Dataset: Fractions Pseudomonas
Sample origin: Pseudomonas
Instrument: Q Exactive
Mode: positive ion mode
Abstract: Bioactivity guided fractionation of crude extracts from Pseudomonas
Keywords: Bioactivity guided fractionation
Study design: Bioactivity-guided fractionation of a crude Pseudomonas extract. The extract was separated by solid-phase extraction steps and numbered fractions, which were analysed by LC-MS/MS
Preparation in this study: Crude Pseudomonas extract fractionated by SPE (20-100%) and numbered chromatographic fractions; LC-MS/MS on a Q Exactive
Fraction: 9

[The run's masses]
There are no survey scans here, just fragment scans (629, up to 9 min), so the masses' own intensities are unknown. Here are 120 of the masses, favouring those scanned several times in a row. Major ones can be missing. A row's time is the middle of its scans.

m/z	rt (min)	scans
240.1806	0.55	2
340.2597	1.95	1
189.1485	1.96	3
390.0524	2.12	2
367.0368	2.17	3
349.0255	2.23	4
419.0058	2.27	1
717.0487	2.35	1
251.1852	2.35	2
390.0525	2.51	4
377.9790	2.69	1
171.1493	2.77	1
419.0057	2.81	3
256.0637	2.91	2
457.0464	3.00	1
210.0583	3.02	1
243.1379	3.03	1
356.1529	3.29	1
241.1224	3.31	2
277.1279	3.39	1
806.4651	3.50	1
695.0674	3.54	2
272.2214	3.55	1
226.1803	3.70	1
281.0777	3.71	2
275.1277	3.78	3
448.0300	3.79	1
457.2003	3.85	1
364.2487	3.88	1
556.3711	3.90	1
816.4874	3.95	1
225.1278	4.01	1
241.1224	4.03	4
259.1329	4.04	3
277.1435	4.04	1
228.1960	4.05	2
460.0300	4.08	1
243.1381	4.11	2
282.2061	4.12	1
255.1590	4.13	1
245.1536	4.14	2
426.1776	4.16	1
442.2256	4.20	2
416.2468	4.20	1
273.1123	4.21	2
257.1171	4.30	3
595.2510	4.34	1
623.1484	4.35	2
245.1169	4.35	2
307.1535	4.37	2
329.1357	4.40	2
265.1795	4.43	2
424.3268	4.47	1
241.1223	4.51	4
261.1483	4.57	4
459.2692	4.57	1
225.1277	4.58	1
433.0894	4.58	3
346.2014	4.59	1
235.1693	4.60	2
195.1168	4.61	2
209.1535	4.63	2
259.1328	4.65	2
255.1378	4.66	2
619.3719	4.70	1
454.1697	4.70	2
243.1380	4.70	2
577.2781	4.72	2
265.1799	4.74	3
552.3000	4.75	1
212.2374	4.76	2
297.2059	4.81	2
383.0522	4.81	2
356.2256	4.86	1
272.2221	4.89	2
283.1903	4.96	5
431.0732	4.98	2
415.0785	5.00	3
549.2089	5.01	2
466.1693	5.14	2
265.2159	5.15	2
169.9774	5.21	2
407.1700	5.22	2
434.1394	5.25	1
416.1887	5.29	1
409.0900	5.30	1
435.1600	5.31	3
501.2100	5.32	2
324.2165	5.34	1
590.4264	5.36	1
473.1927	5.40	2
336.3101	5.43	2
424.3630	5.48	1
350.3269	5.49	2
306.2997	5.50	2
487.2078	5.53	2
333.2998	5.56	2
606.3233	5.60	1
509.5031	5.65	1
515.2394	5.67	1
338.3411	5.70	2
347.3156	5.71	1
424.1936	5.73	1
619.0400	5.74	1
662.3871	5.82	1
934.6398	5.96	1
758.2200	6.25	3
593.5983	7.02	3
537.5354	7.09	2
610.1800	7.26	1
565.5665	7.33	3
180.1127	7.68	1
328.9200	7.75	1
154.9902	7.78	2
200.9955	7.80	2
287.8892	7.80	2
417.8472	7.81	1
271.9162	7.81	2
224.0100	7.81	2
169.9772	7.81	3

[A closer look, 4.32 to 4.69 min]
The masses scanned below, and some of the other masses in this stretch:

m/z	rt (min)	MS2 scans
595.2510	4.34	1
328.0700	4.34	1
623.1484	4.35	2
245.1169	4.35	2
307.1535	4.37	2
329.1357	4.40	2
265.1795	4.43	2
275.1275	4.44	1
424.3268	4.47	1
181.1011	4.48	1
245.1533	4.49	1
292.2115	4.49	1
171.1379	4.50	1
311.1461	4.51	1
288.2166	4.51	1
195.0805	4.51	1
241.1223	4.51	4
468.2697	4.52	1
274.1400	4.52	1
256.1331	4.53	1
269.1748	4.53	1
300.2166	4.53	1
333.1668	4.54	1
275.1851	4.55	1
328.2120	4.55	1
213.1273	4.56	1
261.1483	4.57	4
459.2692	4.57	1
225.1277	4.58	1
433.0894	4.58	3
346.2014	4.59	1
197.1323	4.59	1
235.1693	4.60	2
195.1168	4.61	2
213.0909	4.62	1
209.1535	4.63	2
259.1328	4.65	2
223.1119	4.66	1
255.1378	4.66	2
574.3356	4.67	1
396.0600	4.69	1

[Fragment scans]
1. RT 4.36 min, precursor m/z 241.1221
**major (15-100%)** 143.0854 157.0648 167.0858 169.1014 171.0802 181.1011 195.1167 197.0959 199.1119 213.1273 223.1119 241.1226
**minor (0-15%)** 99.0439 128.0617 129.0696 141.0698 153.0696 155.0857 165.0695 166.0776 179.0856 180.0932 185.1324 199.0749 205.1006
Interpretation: Ion formula C16H17O2+; adduct and structure open. (p = 1.00).
Fragment ions:
- m/z 99.0439 C5H7O2+
- m/z 129.0696 C10H9+
- m/z 141.0698 C11H9+
- m/z 143.0854 C11H11+ (loss of C5H6O2)
- m/z 153.0696 C12H9+ (loss of C4H8O2)
- m/z 155.0857 C12H11+ (loss of C4H6O2)
- m/z 157.0648 C11H9O+ (loss of C5H8O)
- m/z 165.0695 C13H9+ (loss of C3H8O2)
- m/z 167.0858 C13H11+ (loss of C3H6O2)
- m/z 169.1014 C13H13+ (loss of C3H4O2)
- m/z 171.0802 C12H11O+ (loss of C4H6O)
- m/z 179.0856 C14H11+ (loss of C2H6O2)
- m/z 181.1011 C14H13+ (loss of C2H4O2)
- m/z 185.1324 C14H17+ (loss of C2O2)
- m/z 195.1167 C15H15+ (loss of CH2O2)
- m/z 197.0959 C14H13O+ (loss of C2H4O)
- m/z 199.0749 C13H11O2+ (loss of C3H6)
- m/z 199.1119 C14H15O+ (loss of C2H2O)
- m/z 205.1006 C16H13+ (loss of 2 H2O)
- m/z 213.1273 C15H17O+ (loss of CO)
- m/z 223.1119 C16H15O+ (loss of H2O)
- m/z 241.1226 precursor

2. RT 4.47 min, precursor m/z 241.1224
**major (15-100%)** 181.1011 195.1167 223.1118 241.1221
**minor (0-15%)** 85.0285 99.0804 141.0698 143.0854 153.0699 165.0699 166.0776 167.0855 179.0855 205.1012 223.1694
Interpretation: Ion formula C16H17O2+; adduct and structure open. (p = 1.00).
Fragment ions:
- m/z 85.0285 C4H5O2+
- m/z 99.0804 C6H11O+
- m/z 141.0698 C11H9+
- m/z 143.0854 C11H11+ (loss of C5H6O2)
- m/z 153.0699 C12H9+ (loss of C4H8O2)
- m/z 165.0699 C13H9+ (loss of C3H8O2)
- m/z 166.0776 C13H10+•
- m/z 167.0855 C13H11+ (loss of C3H6O2)
- m/z 179.0855 C14H11+ (loss of C2H6O2)
- m/z 181.1011 C14H13+ (loss of C2H4O2)
- m/z 195.1167 C15H15+ (loss of CH2O2)
- m/z 205.1012 C16H13+ (loss of 2 H2O)
- m/z 223.1118 C16H15O+ (loss of H2O)
- m/z 241.1221 precursor

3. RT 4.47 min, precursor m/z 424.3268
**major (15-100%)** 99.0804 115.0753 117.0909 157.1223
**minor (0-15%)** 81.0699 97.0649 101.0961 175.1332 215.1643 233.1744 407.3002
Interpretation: Tentatively C=CCOCC(C)OCC(C)OCC(C)OCC(C)OCC(C)OCC(C)O (C21H42O7, [M+NH4]+). (p = 0.63). Likely class: Organooxygen compounds.
Fragment ions:
- m/z 81.0699 C6H9+
- m/z 97.0649 C6H9O+
- m/z 99.0804 C6H11O+
- m/z 101.0961 C6H13O+
- m/z 115.0753 C6H11O2+
- m/z 117.0909 C6H13O2+
- m/z 157.1223 C9H17O2+
- m/z 175.1332 C9H19O3+
- m/z 215.1643 C12H23O3+
- m/z 233.1744 C12H25O4+
- m/z 407.3002 C21H43O7+ (loss of NH3)
Ranked candidates for C21H42O7 [M+NH4]+:
- C=CCOCC(C)OCC(C)OCC(C)OCC(C)OCC(C)OCC(C)O (0.63)
- something else (0.37)

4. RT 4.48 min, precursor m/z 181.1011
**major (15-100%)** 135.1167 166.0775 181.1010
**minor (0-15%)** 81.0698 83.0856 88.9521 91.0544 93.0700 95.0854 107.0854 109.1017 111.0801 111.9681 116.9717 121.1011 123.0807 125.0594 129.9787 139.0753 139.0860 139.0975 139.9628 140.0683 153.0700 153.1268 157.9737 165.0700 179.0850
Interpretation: Tentative composition C14H13+.

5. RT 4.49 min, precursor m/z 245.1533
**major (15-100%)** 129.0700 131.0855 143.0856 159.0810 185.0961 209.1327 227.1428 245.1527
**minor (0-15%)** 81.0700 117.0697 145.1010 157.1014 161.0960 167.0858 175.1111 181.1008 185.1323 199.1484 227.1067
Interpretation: Ion formula C16H21O2+; adduct and structure open. (p = 1.00).
Fragment ions:
- m/z 81.0700 C6H9+
- m/z 117.0697 C9H9+
- m/z 129.0700 C10H9+
- m/z 131.0855 C10H11+
- m/z 143.0856 C11H11+
- m/z 145.1010 C11H13+
- m/z 157.1014 C12H13+ (loss of C4H8O2)
- m/z 159.0810 C11H11O+ (loss of C5H10O)
- m/z 161.0960 C11H13O+ (loss of C5H8O)
- m/z 167.0858 C13H11+
- m/z 175.1111 C12H15O+ (loss of C4H6O)
- m/z 181.1008 C14H13+
- m/z 185.0961 C13H13O+ (loss of C3H8O)
- m/z 185.1323 C14H17+ (loss of C2H4O2)
- m/z 199.1484 C15H19+ (loss of CH2O2)
- m/z 209.1327 C16H17+ (loss of 2 H2O)
- m/z 227.1428 C16H19O+ (loss of H2O)
- m/z 245.1527 precursor

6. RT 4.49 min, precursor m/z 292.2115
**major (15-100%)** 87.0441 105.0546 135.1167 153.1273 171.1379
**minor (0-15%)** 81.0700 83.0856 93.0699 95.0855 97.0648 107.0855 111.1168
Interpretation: Ion C14H30NO5+, likely [M+NH4]+ of C14H26O5; structure open. (p = 0.99).
Fragment ions:
- m/z 81.0700 C6H9+
- m/z 83.0856 C6H11+
- m/z 87.0441 C4H7O2+
- m/z 93.0699 C7H9+
- m/z 95.0855 C7H11+
- m/z 97.0648 C6H9O+
- m/z 105.0546 C4H9O3+
- m/z 107.0855 C8H11+
- m/z 111.1168 C8H15+
- m/z 135.1167 C10H15+
- m/z 153.1273 C10H17O+
- m/z 171.1379 C10H19O2+
Ranked candidates for C14H26O5 [M+NH4]+:
- 3-(3-hydroxybutanoyloxy)decanoic acid, CCCCCCCC(CC(=O)O)OC(=O)CC(C)O (0.26)
- 10-(3-carboxypropoxy)decanoic acid, O=C(O)CCCCCCCCCOCCCC(=O)O (0.09)
- O=C(O)CCCCCCCCCOC(=O)CCCO (in silico) (0.03)
- something else (0.62)

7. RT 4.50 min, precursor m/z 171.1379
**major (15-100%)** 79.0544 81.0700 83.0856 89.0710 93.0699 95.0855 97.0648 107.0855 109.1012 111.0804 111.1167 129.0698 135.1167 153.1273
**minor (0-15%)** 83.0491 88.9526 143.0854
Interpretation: Ion formula C10H19O2+; adduct and structure open. (p = 1.00).
Fragment ions:
- m/z 79.0544 C6H7+
- m/z 81.0700 C6H9+ (loss of C4H10O2)
- m/z 83.0491 C5H7O+ (loss of C5H12O)
- m/z 83.0856 C6H11+ (loss of C4H8O2)
- m/z 93.0699 C7H9+
- m/z 95.0855 C7H11+ (loss of C3H8O2)
- m/z 97.0648 C6H9O+ (loss of C4H10O)
- m/z 107.0855 C8H11+
- m/z 109.1012 C8H13+ (loss of C2H6O2)
- m/z 111.0804 C7H11O+ (loss of C3H8O)
- m/z 111.1167 C8H15+ (loss of C2H4O2)
- m/z 135.1167 C10H15+ (loss of 2 H2O)
- m/z 153.1273 C10H17O+ (loss of H2O)

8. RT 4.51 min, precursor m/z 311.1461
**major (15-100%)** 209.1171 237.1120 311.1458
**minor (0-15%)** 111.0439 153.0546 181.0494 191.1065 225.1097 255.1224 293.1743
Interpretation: Tentative composition C14H24NaO6+. (p = 0.61).
Fragment ions:
- m/z 111.0439 C6H7O2+
- m/z 153.0546 C8H9O3+
- m/z 191.1065 C12H15O2+
- m/z 209.1171 C12H17O3+
- m/z 225.1097 C10H18NaO4+ (loss of C4H6O2)
- m/z 237.1120 C13H17O4+
- m/z 255.1224 C13H19O5+
- m/z 311.1458 precursor

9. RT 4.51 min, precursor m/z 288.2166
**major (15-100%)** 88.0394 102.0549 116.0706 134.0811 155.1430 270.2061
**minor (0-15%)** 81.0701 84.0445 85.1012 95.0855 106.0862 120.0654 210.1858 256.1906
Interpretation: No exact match. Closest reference: Thr-C10:0, CCCCCCCCCC(=O)NC(C(=O)O)C(C)O ([M+H]+ 274.2013), shifted by +14.0157 (+CH2). (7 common, 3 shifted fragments) Ion C15H30NO4+, neutral C15H29NO4. Treat the relationship as a lead only.
Fragment ions:
- m/z 81.0701 C6H9+
- m/z 84.0445 C4H6NO+
- m/z 85.1012 C6H13+
- m/z 95.0855 C7H11+
- m/z 102.0549 C4H8NO2+
- m/z 116.0706 C5H10NO2+
- m/z 120.0654 C4H10NO3+
- m/z 134.0811 C5H12NO3+
- m/z 155.1430 C10H19O+
- m/z 210.1858 C13H24NO+ (loss of C2H6O3)
- m/z 256.1906 C14H26NO3+ (loss of CH4O)
- m/z 270.2061 C15H28NO3+ (loss of H2O)

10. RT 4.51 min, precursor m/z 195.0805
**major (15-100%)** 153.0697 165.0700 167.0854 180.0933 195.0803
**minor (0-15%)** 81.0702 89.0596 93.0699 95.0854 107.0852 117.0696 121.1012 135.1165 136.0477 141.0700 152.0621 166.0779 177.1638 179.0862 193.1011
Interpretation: Ion C14H11O+, likely [M+H]+ of C14H10O; structure open. (p = 0.79).
Fragment ions:
- m/z 141.0700 C11H9+ (loss of C3H2O)
- m/z 153.0697 C12H9+ (loss of C2H2O)
- m/z 165.0700 C13H9+ (loss of CH2O)
- m/z 166.0779 C13H10+•
- m/z 167.0854 C13H11+ (loss of CO)
- m/z 195.0803 precursor

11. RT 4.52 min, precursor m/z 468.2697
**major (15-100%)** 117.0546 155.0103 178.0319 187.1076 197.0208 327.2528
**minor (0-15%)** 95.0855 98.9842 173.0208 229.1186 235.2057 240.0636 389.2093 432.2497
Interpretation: Ion formula C21H43NO8P+; adduct and structure open. (p = 1.00). Likely class: Glycerophospholipids.
Fragment ions:
- m/z 95.0855 C7H11+
- m/z 98.9842 H4O4P+
- m/z 117.0546 C5H9O3+
- m/z 155.0103 C3H8O5P+
- m/z 173.0208 C3H10O6P+
- m/z 197.0208 C5H10O6P+
- m/z 229.1186 C8H22O5P+
- m/z 235.2057 C16H27O+
- m/z 240.0636 C7H15NO6P+
- m/z 327.2528 C19H35O4+
- m/z 389.2093 C19H34O6P+
- m/z 432.2497 C21H39NO6P+ (loss of 2 H2O)

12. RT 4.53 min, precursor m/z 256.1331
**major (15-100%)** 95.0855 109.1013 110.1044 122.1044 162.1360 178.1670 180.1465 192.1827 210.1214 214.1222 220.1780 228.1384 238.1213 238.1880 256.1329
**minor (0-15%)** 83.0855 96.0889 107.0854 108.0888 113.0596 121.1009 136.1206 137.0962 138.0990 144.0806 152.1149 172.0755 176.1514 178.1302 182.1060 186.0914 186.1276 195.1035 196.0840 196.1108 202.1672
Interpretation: Tentative composition C16H18NO2+. Much of the strong signal is not assigned to this ion.

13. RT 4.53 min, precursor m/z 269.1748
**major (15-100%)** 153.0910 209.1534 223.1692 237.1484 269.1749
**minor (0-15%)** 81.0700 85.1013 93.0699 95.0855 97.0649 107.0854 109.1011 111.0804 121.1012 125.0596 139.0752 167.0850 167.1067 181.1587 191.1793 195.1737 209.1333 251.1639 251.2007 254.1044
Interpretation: Ion C15H25O4+, likely [M+H]+ of C15H24O4; structure open. (p = 0.84).
Fragment ions:
- m/z 81.0700 C6H9+
- m/z 85.1013 C6H13+
- m/z 93.0699 C7H9+
- m/z 95.0855 C7H11+
- m/z 97.0649 C6H9O+
- m/z 107.0854 C8H11+
- m/z 109.1011 C8H13+
- m/z 111.0804 C7H11O+
- m/z 121.1012 C9H13+
- m/z 125.0596 C7H9O2+
- m/z 139.0752 C8H11O2+
- m/z 153.0910 C9H13O2+
- m/z 167.0850 C13H11+
- m/z 167.1067 C10H15O2+
- m/z 181.1587 C12H21O+ (loss of C3H4O3)
- m/z 191.1793 C14H23+ (loss of CH2O4)
- m/z 195.1737 C13H23O+ (loss of C2H2O3)
- m/z 209.1534 C13H21O2+ (loss of C2H4O2)
- m/z 223.1692 C14H23O2+ (loss of CH2O2)
- m/z 237.1484 C14H21O3+ (loss of CH4O)
- m/z 251.1639 C15H23O3+ (loss of H2O)
- m/z 269.1749 precursor

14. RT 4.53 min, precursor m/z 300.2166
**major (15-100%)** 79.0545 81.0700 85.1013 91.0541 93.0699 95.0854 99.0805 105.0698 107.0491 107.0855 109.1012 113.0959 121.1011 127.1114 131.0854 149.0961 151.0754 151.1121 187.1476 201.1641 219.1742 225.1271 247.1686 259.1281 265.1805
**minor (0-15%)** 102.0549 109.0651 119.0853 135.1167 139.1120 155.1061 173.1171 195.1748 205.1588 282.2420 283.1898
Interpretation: Ion formula C16H30NO4+; adduct and structure open. (p = 0.93).
Fragment ions:
- m/z 79.0545 C6H7+
- m/z 81.0700 C6H9+
- m/z 85.1013 C6H13+
- m/z 91.0541 C7H7+
- m/z 93.0699 C7H9+
- m/z 95.0854 C7H11+
- m/z 99.0805 C6H11O+
- m/z 105.0698 C8H9+
- m/z 107.0491 C7H7O+
- m/z 107.0855 C8H11+
- m/z 109.0651 C7H9O+
- m/z 109.1012 C8H13+
- m/z 113.0959 C7H13O+
- m/z 119.0853 C9H11+
- m/z 121.1011 C9H13+
- m/z 127.1114 C8H15O+
- m/z 131.0854 C10H11+
- m/z 135.1167 C10H15+
- m/z 139.1120 C9H15O+
- m/z 149.0961 C10H13O+
- m/z 151.0754 C9H11O2+
- m/z 151.1121 C10H15O+
- m/z 155.1061 C9H15O2+
- m/z 173.1171 C9H17O3+
- m/z 187.1476 C14H19+
- m/z 195.1748 C13H23O+
- m/z 201.1641 C15H21+
- m/z 205.1588 C14H21O+
- m/z 219.1742 C15H23O+
- m/z 247.1686 C16H23O2+ (loss of 2 H2O + NH3)
- m/z 265.1805 C16H25O3+ (loss of H2O + NH3)
- m/z 283.1898 C16H27O4+ (loss of NH3)

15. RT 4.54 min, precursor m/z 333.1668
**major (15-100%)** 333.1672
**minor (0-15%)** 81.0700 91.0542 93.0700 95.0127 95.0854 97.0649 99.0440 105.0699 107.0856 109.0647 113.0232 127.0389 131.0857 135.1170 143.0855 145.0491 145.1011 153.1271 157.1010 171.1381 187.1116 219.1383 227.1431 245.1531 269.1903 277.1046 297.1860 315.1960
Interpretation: Tentative composition C17H26NaO5+. (p = 0.57).
Fragment ions:
- m/z 81.0700 C6H9+
- m/z 91.0542 C7H7+
- m/z 93.0700 C7H9+
- m/z 95.0127 C5H3O2+
- m/z 95.0854 C7H11+
- m/z 97.0649 C6H9O+
- m/z 99.0440 C5H7O2+
- m/z 105.0699 C8H9+
- m/z 107.0856 C8H11+
- m/z 109.0647 C7H9O+
- m/z 113.0232 C5H5O3+
- m/z 127.0389 C6H7O3+
- m/z 131.0857 C10H11+
- m/z 135.1170 C10H15+
- m/z 143.0855 C11H11+
- m/z 145.0491 C6H9O4+
- m/z 145.1011 C11H13+
- m/z 153.1271 C10H17O+
- m/z 157.1010 C12H13+
- m/z 171.1381 C10H19O2+
- m/z 187.1116 C13H15O+
- m/z 219.1383 C14H19O2+
- m/z 227.1431 C16H19O+
- m/z 245.1531 C16H21O2+
- m/z 277.1046 C13H18NaO5+ (loss of C4H8)
- m/z 333.1672 precursor

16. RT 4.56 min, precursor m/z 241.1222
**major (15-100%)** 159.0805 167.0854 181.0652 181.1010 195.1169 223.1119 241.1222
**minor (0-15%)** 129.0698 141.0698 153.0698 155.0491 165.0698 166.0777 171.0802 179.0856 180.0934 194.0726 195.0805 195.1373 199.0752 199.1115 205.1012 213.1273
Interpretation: Ion formula C16H17O2+; adduct and structure open. (p = 1.00).
Fragment ions:
- m/z 129.0698 C10H9+
- m/z 141.0698 C11H9+
- m/z 153.0698 C12H9+ (loss of C4H8O2)
- m/z 155.0491 C11H7O+ (loss of C5H10O)
- m/z 159.0805 C11H11O+ (loss of C5H6O)
- m/z 165.0698 C13H9+ (loss of C3H8O2)
- m/z 166.0777 C13H10+•
- m/z 167.0854 C13H11+ (loss of C3H6O2)
- m/z 171.0802 C12H11O+ (loss of C4H6O)
- m/z 179.0856 C14H11+ (loss of C2H6O2)
- m/z 181.0652 C13H9O+ (loss of C3H8O)
- m/z 181.1010 C14H13+ (loss of C2H4O2)
- m/z 195.0805 C14H11O+ (loss of C2H6O)
- m/z 195.1169 C15H15+ (loss of CH2O2)
- m/z 199.0752 C13H11O2+ (loss of C3H6)
- m/z 199.1115 C14H15O+ (loss of C2H2O)
- m/z 205.1012 C16H13+ (loss of 2 H2O)
- m/z 213.1273 C15H17O+ (loss of CO)
- m/z 223.1119 C16H15O+ (loss of H2O)
- m/z 241.1222 precursor

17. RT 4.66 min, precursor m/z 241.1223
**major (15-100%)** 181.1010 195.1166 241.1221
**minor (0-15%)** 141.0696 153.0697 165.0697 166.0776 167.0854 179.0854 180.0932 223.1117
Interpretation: Ion formula C16H17O2+; adduct and structure open. (p = 1.00).
Fragment ions:
- m/z 141.0696 C11H9+
- m/z 153.0697 C12H9+ (loss of C4H8O2)
- m/z 165.0697 C13H9+ (loss of C3H8O2)
- m/z 166.0776 C13H10+•
- m/z 167.0854 C13H11+ (loss of C3H6O2)
- m/z 179.0854 C14H11+ (loss of C2H6O2)
- m/z 181.1010 C14H13+ (loss of C2H4O2)
- m/z 195.1166 C15H15+ (loss of CH2O2)
- m/z 223.1117 C16H15O+ (loss of H2O)
- m/z 241.1221 precursor

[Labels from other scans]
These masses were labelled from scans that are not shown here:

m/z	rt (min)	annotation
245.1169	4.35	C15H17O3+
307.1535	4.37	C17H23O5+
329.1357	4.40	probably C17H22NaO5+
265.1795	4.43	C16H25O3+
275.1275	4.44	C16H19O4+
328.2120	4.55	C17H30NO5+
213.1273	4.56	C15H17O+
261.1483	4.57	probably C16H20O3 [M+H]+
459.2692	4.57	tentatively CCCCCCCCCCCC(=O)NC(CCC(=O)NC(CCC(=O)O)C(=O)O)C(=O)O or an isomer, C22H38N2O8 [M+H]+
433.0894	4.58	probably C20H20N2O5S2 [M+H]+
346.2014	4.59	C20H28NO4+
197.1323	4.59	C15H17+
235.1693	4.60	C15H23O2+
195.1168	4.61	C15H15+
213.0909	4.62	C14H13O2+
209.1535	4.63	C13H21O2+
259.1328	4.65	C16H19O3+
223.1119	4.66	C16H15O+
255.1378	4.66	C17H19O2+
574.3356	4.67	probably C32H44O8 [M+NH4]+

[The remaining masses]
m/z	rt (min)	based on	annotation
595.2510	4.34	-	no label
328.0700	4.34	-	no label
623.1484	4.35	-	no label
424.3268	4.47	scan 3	tentatively C=CCOCC(C)OCC(C)OCC(C)OCC(C)OCC(C)OCC(C)O, C21H42O7 [M+NH4]+, usually a lab contaminant
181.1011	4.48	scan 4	tentatively C14H13+
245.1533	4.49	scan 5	C16H21O2+
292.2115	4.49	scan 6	probably C14H26O5 [M+NH4]+
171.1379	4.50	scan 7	C10H19O2+
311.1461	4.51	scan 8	tentatively C14H24NaO6+
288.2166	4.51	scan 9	probably C15H29NO4 [M+H]+
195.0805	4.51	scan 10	probably C14H10O [M+H]+
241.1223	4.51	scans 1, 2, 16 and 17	C16H17O2+
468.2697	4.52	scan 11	C21H43NO8P+
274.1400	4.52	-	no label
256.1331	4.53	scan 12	tentatively C16H18NO2+ (the spectrum may be mixed)
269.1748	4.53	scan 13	probably C15H24O4 [M+H]+
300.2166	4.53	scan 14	C16H30NO4+
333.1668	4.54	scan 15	tentatively C17H26NaO5+
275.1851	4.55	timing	probably [M+H]+ of the molecule that gives 292.2115 (C14H26O5)
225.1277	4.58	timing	probably [M+H-2H2O]+ of the molecule that gives 261.1483 (C16H20O3)
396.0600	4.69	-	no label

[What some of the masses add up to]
- At 4.49 min, 2 masses probably come from one molecule, C14H26O5: 292.2115 [M+NH4]+ and 275.1851 [M+H]+.
- At 4.57 min, 2 masses probably come from one molecule, C16H20O3: 261.1483 [M+H]+ and 225.1277 [M+H-2H2O]+.